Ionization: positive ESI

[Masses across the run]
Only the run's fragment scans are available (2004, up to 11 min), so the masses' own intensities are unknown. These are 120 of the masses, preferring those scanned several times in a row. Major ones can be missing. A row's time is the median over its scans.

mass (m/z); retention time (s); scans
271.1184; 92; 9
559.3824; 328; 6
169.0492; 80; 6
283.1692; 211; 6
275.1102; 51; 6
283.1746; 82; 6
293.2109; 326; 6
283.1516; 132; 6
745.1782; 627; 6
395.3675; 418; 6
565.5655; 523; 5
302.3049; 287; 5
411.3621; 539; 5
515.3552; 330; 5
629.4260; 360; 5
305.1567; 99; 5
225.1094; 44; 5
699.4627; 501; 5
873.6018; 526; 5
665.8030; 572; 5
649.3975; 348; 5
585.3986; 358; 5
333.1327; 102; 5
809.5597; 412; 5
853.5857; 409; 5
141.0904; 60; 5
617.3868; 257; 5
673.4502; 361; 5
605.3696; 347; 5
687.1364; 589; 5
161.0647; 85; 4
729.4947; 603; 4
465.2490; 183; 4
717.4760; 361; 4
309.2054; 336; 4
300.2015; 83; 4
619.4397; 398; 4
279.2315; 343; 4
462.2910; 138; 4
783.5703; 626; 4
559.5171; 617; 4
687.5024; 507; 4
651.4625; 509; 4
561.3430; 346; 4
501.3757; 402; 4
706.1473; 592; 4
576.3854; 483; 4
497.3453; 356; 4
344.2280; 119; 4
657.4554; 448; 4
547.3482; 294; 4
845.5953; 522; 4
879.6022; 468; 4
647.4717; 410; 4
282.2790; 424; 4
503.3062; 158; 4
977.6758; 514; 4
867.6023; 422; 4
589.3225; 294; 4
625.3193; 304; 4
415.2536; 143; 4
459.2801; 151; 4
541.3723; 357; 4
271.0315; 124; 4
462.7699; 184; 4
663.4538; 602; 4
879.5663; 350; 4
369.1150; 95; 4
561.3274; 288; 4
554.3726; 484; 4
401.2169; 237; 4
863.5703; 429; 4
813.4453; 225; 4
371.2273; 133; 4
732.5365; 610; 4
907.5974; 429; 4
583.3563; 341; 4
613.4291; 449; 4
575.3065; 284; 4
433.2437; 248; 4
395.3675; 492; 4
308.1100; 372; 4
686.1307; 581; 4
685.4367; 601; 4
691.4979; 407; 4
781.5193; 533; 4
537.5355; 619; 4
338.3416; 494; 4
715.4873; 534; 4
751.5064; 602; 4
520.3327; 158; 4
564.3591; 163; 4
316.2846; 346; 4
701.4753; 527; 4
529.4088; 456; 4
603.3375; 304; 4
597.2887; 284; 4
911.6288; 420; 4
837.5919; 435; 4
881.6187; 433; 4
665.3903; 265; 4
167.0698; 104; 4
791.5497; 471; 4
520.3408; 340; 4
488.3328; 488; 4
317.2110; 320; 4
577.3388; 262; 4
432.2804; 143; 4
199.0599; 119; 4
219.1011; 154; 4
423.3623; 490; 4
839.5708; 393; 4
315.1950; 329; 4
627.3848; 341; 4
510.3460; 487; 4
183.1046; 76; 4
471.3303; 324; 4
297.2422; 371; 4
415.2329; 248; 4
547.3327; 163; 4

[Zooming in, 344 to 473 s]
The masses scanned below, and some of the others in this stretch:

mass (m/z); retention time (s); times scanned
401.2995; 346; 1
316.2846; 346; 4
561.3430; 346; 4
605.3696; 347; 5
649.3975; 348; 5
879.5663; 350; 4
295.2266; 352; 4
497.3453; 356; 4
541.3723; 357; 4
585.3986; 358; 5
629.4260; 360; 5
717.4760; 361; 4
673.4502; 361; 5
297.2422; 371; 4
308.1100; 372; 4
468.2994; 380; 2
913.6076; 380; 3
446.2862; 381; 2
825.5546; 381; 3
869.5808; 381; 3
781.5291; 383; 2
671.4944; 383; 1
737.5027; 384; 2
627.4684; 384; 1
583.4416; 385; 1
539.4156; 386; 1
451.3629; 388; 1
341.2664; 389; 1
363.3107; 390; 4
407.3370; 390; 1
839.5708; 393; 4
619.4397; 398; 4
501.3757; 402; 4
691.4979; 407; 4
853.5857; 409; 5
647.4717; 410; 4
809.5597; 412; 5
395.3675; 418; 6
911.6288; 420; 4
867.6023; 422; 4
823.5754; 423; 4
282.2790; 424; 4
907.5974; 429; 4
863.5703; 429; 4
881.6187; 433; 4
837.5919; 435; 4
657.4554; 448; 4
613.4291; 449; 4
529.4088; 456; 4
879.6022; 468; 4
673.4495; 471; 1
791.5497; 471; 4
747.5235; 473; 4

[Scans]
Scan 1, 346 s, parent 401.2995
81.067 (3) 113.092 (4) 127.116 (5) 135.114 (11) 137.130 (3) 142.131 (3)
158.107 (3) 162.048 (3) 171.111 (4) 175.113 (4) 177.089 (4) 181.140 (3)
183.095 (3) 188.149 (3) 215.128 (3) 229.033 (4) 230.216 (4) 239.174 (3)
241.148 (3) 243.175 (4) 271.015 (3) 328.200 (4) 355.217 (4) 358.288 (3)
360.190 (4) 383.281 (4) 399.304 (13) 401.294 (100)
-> Not annotated.

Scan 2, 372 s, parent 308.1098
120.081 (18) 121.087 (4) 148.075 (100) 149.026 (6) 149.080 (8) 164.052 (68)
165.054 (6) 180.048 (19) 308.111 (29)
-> C19H18NOS+; most likely C19H17NOS as [M+H]+. No structure assigned. (p = 0.97).
Annotated peaks: 308.111: precursor | 180.048: C9H10NOS+ | 164.052: C9H10NS+ | 148.075: C9H10NO+ | 120.081: C8H10N+
Ranked candidates for C19H17NOS [M+H]+: Tolnaftate, Cc1cccc(N(C)C(=S)Oc2ccc3ccccc3c2)c1, p=0.34 | Cc1ccccc1N(C)C(=S)Oc1ccc2ccccc2c1 (in silico), p=0.03 | other, p=0.63

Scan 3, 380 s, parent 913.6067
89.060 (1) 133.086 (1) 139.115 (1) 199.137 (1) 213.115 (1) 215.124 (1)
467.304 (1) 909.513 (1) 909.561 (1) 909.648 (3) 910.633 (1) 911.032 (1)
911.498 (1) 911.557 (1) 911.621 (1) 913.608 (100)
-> By mass alone: 133.086 C6H13O3+, 89.060 C4H9O2+. Often a marker: 133.086 (polyethylene glycol unit), 89.060 (polyethylene glycol unit); isomers are possible.

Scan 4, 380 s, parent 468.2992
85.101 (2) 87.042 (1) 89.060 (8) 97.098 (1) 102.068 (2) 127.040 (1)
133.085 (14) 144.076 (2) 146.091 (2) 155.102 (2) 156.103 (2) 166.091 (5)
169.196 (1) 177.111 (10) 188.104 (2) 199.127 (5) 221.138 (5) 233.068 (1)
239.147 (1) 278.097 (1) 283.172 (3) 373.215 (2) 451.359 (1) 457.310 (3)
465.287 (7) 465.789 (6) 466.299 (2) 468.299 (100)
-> By mass alone: 169.196 C12H25+, 144.076 C5H10N3O2+, 127.040 C6H7O3+, 89.060 C4H9O2+, 85.101 C6H13+. Often a marker: 89.060 (polyethylene glycol unit); isomers are possible.

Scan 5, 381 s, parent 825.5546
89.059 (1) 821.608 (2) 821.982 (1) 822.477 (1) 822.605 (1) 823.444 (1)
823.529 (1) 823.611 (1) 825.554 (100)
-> Ion formula probably C40H82NaO15+. This ion alone may not settle the call.

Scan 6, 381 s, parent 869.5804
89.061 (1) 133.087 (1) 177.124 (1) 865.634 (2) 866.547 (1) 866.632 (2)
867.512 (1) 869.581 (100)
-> Ion formula probably C42H86NaO16+. This ion alone may not settle the call.

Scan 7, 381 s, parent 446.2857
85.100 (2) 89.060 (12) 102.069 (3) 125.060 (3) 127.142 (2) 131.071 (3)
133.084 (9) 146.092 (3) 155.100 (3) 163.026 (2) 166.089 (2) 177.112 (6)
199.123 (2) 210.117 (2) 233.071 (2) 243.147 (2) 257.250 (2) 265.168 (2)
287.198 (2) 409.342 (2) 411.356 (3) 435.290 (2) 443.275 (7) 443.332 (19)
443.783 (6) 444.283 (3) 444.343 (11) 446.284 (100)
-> By mass alone: 146.092 C5H12N3O2+, 125.060 C7H9O2+, 89.060 C4H9O2+. Often a marker: 89.060 (polyethylene glycol unit); isomers are possible.

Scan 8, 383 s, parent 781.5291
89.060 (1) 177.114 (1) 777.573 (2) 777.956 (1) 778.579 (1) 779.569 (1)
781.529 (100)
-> Ion formula probably C38H78NaO14+. This ion alone may not settle the call.

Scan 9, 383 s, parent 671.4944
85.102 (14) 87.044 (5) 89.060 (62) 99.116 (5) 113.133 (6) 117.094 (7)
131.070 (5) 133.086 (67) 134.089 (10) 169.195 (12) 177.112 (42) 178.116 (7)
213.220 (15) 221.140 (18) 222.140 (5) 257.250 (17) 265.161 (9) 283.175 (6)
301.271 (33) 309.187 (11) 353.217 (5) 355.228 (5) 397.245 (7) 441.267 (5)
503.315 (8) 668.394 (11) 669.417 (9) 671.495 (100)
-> C34H71O12+; most likely C34H70O12 as [M+H]+. No structure assigned. A better scan would help confirm this. (p = 0.76).
Annotated peaks: 671.495: precursor | 441.267: C20H41O10+ | 353.217: C16H33O8+ | 283.175: C12H27O7+ | 213.220: C14H29O+ | 177.112: C8H17O4+ | 169.195: C12H25+ | 133.086: C6H13O3+ | 131.070: C6H11O3+ | 113.133: C8H17+ | 99.116: C7H15+ | 89.060: C4H9O2+ | 87.044: C4H7O2+ | 85.102: C6H13+
Ranked candidates for C34H70O12 [M+H]+: CCCCCCCCCCCCOCCOCCOCCOCCOCCOCCOCCOCCOCCOCCOCCO, p=0.31 | CCCCCCCOCCOCCOCCOCCOCCOCCOCCOCCOCCOCCOCCOCCCCC, p=0.07 | other, p=0.62

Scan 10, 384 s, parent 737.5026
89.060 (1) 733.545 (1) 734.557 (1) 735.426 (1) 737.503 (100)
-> Ion formula probably C36H74NaO13+. A better scan would help confirm this.

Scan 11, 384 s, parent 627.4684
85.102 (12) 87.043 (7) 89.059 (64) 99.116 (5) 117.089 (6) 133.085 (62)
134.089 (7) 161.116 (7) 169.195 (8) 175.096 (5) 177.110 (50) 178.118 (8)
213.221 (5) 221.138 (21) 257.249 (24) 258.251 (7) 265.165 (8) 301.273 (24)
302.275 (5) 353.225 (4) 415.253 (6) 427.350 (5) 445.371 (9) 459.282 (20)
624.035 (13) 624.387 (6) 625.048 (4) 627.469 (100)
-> Tentatively CCCCCCCCCCCCOCCOCCOCCOCCOCCOCCOCCOCCOCCOCCO or a related isomer (C32H66O11, [M+H]+). A better scan would help confirm this. (p = 0.51).
Annotated peaks: 627.469: precursor | 415.253: C18H39O10+ | 301.273: C18H37O3+ | 265.165: C12H25O6+ | 221.138: C10H21O5+ | 213.221: C14H29O+ | 175.096: C8H15O4+ | 169.195: C12H25+ | 133.085: C6H13O3+ | 99.116: C7H15+ | 89.059: C4H9O2+ | 87.043: C4H7O2+ | 85.102: C6H13+
Ranked candidates for C32H66O11 [M+H]+: CCCCCCCCCCCCOCCOCCOCCOCCOCCOCCOCCOCCOCCOCCO, p=0.34 | other, p=0.66

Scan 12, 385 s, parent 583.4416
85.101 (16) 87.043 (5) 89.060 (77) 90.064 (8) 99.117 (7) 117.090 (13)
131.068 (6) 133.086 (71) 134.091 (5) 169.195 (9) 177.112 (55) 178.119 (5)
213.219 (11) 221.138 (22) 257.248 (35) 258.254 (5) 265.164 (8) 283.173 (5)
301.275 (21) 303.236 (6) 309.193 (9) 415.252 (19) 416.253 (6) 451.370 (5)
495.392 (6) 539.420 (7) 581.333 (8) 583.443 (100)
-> Tentatively Polidocanol, CCCCCCCCCCCCOCCOCCOCCOCCOCCOCCOCCOCCOCCO or a related isomer (C30H62O10, [M+H]+). (p = 0.58).
Annotated peaks: 583.443: precursor | 415.252: C18H39O10+ | 283.173: C12H27O7+ | 265.164: C12H25O6+ | 257.248: C16H33O2+ | 221.138: C10H21O5+ | 177.112: C8H17O4+ | 169.195: C12H25+ | 133.086: C6H13O3+ | 117.090: C6H13O2+ | 99.117: C7H15+ | 89.060: C4H9O2+ | 85.101: C6H13+

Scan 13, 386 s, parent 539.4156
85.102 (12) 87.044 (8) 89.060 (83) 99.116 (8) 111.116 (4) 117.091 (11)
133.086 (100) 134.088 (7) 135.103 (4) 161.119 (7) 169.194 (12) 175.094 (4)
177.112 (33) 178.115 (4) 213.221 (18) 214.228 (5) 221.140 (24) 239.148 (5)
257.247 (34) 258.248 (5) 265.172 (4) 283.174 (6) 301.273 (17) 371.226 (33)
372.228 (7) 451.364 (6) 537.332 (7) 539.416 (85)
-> Tentatively Octaethylene glycol monododecyl ether, CCCCCCCCCCCCOCCOCCOCCOCCOCCOCCOCCOCCO or a related isomer (C28H58O9, [M+H]+). (p = 0.50).
Annotated peaks: 539.416: precursor | 451.364: C24H51O7+ (loss of C4H8O2) | 371.226: C16H35O9+ | 301.273: C18H37O3+ | 283.174: C12H27O7+ | 257.247: C16H33O2+ | 239.148: C10H23O6+ | 213.221: C14H29O+ | 177.112: C8H17O4+ | 169.194: C12H25+ | 133.086: C6H13O3+ | 117.091: C6H13O2+ | 111.116: C8H15+ | 99.116: C7H15+ | 89.060: C4H9O2+ | 87.044: C4H7O2+ | 85.102: C6H13+

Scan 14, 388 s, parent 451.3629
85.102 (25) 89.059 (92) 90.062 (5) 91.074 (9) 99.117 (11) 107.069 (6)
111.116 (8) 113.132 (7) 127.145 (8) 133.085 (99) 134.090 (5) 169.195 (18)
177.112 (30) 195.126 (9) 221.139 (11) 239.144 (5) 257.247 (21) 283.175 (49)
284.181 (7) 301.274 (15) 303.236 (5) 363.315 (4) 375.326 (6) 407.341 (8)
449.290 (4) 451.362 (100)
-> Tentatively Hexaethylene glycol monododecyl ether, CCCCCCCCCCCCOCCOCCOCCOCCOCCOCCO or a related isomer (C24H50O7, [M+H]+). (p = 0.53).
Annotated peaks: 451.362: precursor | 301.274: C18H37O3+ | 283.175: C12H27O7+ | 257.247: C16H33O2+ | 169.195: C12H25+ | 113.132: C8H17+ | 99.117: C7H15+

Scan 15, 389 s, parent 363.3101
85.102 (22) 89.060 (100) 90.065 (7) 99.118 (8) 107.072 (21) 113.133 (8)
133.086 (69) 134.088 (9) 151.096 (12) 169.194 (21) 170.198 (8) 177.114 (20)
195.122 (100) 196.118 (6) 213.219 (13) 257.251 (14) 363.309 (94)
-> Tentatively 3,6,9,12-Tetraoxatetracosan-1-ol, CCCCCCCCCCCCOCCOCCOCCOCCO or a related isomer (C20H42O5, [M+H]+). A better scan would help confirm this. (p = 0.54).
Annotated peaks: 363.309: precursor | 195.122: C8H19O5+ | 169.194: C12H25+ | 151.096: C6H15O4+ | 113.133: C8H17+
Ranked candidates for C20H42O5 [M+H]+: 3,6,9,12-Tetraoxatetracosan-1-ol, CCCCCCCCCCCCOCCOCCOCCOCCO, p=0.34 | 2-[2-[2-[2-(2-methylundecoxy)ethoxy]ethoxy]ethoxy]ethanol, CCCCCCCCCC(C)COCCOCCOCCOCCO, p=0.03 | other, p=0.63

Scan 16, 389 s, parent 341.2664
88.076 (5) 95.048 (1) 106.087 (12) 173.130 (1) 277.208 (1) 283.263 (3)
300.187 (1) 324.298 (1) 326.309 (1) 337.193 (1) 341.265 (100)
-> Ion formula C18H38NaO4+; adduct and structure open. This ion alone may not settle the call.

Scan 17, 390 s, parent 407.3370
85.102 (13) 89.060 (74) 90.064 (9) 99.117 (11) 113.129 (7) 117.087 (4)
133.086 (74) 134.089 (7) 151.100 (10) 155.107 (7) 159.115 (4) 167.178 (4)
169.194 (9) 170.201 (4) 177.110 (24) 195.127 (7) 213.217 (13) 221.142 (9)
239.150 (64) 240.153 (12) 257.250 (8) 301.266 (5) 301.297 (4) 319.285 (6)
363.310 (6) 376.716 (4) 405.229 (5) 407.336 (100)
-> Tentatively Laureth-5, CCCCCCCCCCCCOCCOCCOCCOCCOCCO or a related isomer (C22H46O6, [M+H]+). A better scan would help confirm this. (p = 0.68).
Annotated peaks: 407.336: precursor | 363.310: C20H43O5+ (loss of C2H4O) | 319.285: C18H39O4+ (loss of C4H8O2) | 239.150: C10H23O6+ | 155.107: C9H15O2+ | 99.117: C7H15+ | 85.102: C6H13+
Ranked candidates for C22H46O6 [M+H]+: Laureth-5, CCCCCCCCCCCCOCCOCCOCCOCCOCCO, p=0.33 | CCCCCCCC(C)CCCOCCOCCOCCOCCOCCO, p=0.14 | CCCCCCC(C)CCCCOCCOCCOCCOCCOCCO, p=0.04 | CCCCCCCCCCC(C)OCCOCCOCCOCCOCCO, p=0.03 | other, p=0.46

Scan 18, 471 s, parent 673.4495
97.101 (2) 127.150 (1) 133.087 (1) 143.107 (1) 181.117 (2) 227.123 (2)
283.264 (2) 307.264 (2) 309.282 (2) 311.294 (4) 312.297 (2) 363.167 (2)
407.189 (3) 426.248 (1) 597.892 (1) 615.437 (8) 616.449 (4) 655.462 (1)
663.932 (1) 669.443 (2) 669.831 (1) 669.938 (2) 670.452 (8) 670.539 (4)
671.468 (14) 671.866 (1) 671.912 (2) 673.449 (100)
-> By mass alone: 143.107 C8H15O2+, 97.101 C7H13+.

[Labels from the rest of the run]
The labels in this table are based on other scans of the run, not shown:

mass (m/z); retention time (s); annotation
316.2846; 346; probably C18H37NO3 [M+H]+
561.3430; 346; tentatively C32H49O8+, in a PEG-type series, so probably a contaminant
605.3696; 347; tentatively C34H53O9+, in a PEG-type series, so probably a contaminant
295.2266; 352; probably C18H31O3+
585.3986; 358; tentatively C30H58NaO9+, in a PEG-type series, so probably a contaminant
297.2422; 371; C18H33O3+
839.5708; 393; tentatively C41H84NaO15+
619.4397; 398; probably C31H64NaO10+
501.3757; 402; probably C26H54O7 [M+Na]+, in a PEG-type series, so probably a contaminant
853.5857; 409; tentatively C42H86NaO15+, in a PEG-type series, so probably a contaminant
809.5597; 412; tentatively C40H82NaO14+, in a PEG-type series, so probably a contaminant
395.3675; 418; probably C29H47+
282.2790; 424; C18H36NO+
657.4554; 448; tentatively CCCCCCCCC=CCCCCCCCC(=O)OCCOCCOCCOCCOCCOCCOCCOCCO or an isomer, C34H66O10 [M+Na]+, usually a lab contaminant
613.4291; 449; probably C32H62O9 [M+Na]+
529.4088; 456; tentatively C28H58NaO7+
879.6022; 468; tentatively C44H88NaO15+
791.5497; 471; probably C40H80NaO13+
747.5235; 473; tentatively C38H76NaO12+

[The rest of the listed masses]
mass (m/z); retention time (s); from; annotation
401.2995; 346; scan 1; unknown
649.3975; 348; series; likely a PEG-type polymer or detergent, one of a series with steps of C2H4O
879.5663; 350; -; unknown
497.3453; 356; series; likely a PEG-type polymer or detergent, one of a series with steps of C2H4O
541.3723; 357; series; likely a PEG-type polymer or detergent, one of a series with steps of C2H4O
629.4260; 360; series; likely a PEG-type polymer or detergent, one of a series with steps of C2H4O
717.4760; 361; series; likely a PEG-type polymer or detergent, one of a series with steps of C2H4O
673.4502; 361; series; likely a PEG-type polymer or detergent, one of a series with steps of C2H4O
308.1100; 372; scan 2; probably C19H17NOS [M+H]+
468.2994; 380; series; likely a PEG-type polymer or detergent, one of a series with steps of C2H4O
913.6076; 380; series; likely a PEG-type polymer or detergent, one of a series with steps of C2H4O
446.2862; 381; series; likely a PEG-type polymer or detergent, one of a series with steps of C2H4O
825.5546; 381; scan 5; tentatively C40H82NaO15+, in a PEG-type series, so probably a contaminant
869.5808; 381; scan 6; tentatively C42H86NaO16+, in a PEG-type series, so probably a contaminant
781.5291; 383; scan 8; tentatively C38H78NaO14+, in a PEG-type series, so probably a contaminant
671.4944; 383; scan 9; probably C34H70O12 [M+H]+, in a PEG-type series, so probably a contaminant
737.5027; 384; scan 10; tentatively C36H74NaO13+, in a PEG-type series, so probably a contaminant
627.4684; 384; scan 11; tentatively CCCCCCCCCCCCOCCOCCOCCOCCOCCOCCOCCOCCOCCOCCO or an isomer, C32H66O11 [M+H]+, usually a lab contaminant
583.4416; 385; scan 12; tentatively Polidocanol or an isomer, C30H62O10 [M+H]+, usually a lab contaminant
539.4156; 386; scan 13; tentatively Octaethylene glycol monododecyl ether or an isomer, C28H58O9 [M+H]+, usually a lab contaminant
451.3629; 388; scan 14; tentatively Hexaethylene glycol monododecyl ether or an isomer, C24H50O7 [M+H]+, usually a lab contaminant
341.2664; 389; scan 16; probably C18H38NaO4+
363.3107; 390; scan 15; tentatively 3,6,9,12-Tetraoxatetracosan-1-ol or an isomer, C20H42O5 [M+H]+, usually a lab contaminant
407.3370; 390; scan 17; tentatively Laureth-5 or an isomer, C22H46O6 [M+H]+, usually a lab contaminant
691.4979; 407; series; likely a PEG-type polymer or detergent, one of a series with steps of C2H4O
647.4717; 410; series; likely a PEG-type polymer or detergent, one of a series with steps of C2H4O
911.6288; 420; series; likely a PEG-type polymer or detergent, one of a series with steps of C2H4O
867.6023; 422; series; likely a PEG-type polymer or detergent, one of a series with steps of C2H4O
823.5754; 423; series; likely a PEG-type polymer or detergent, one of a series with steps of C2H4O
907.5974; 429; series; likely a PEG-type polymer or detergent, one of a series with steps of C2H4O
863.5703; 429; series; likely a PEG-type polymer or detergent, one of a series with steps of C2H4O
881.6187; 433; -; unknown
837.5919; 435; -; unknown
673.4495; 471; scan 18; unknown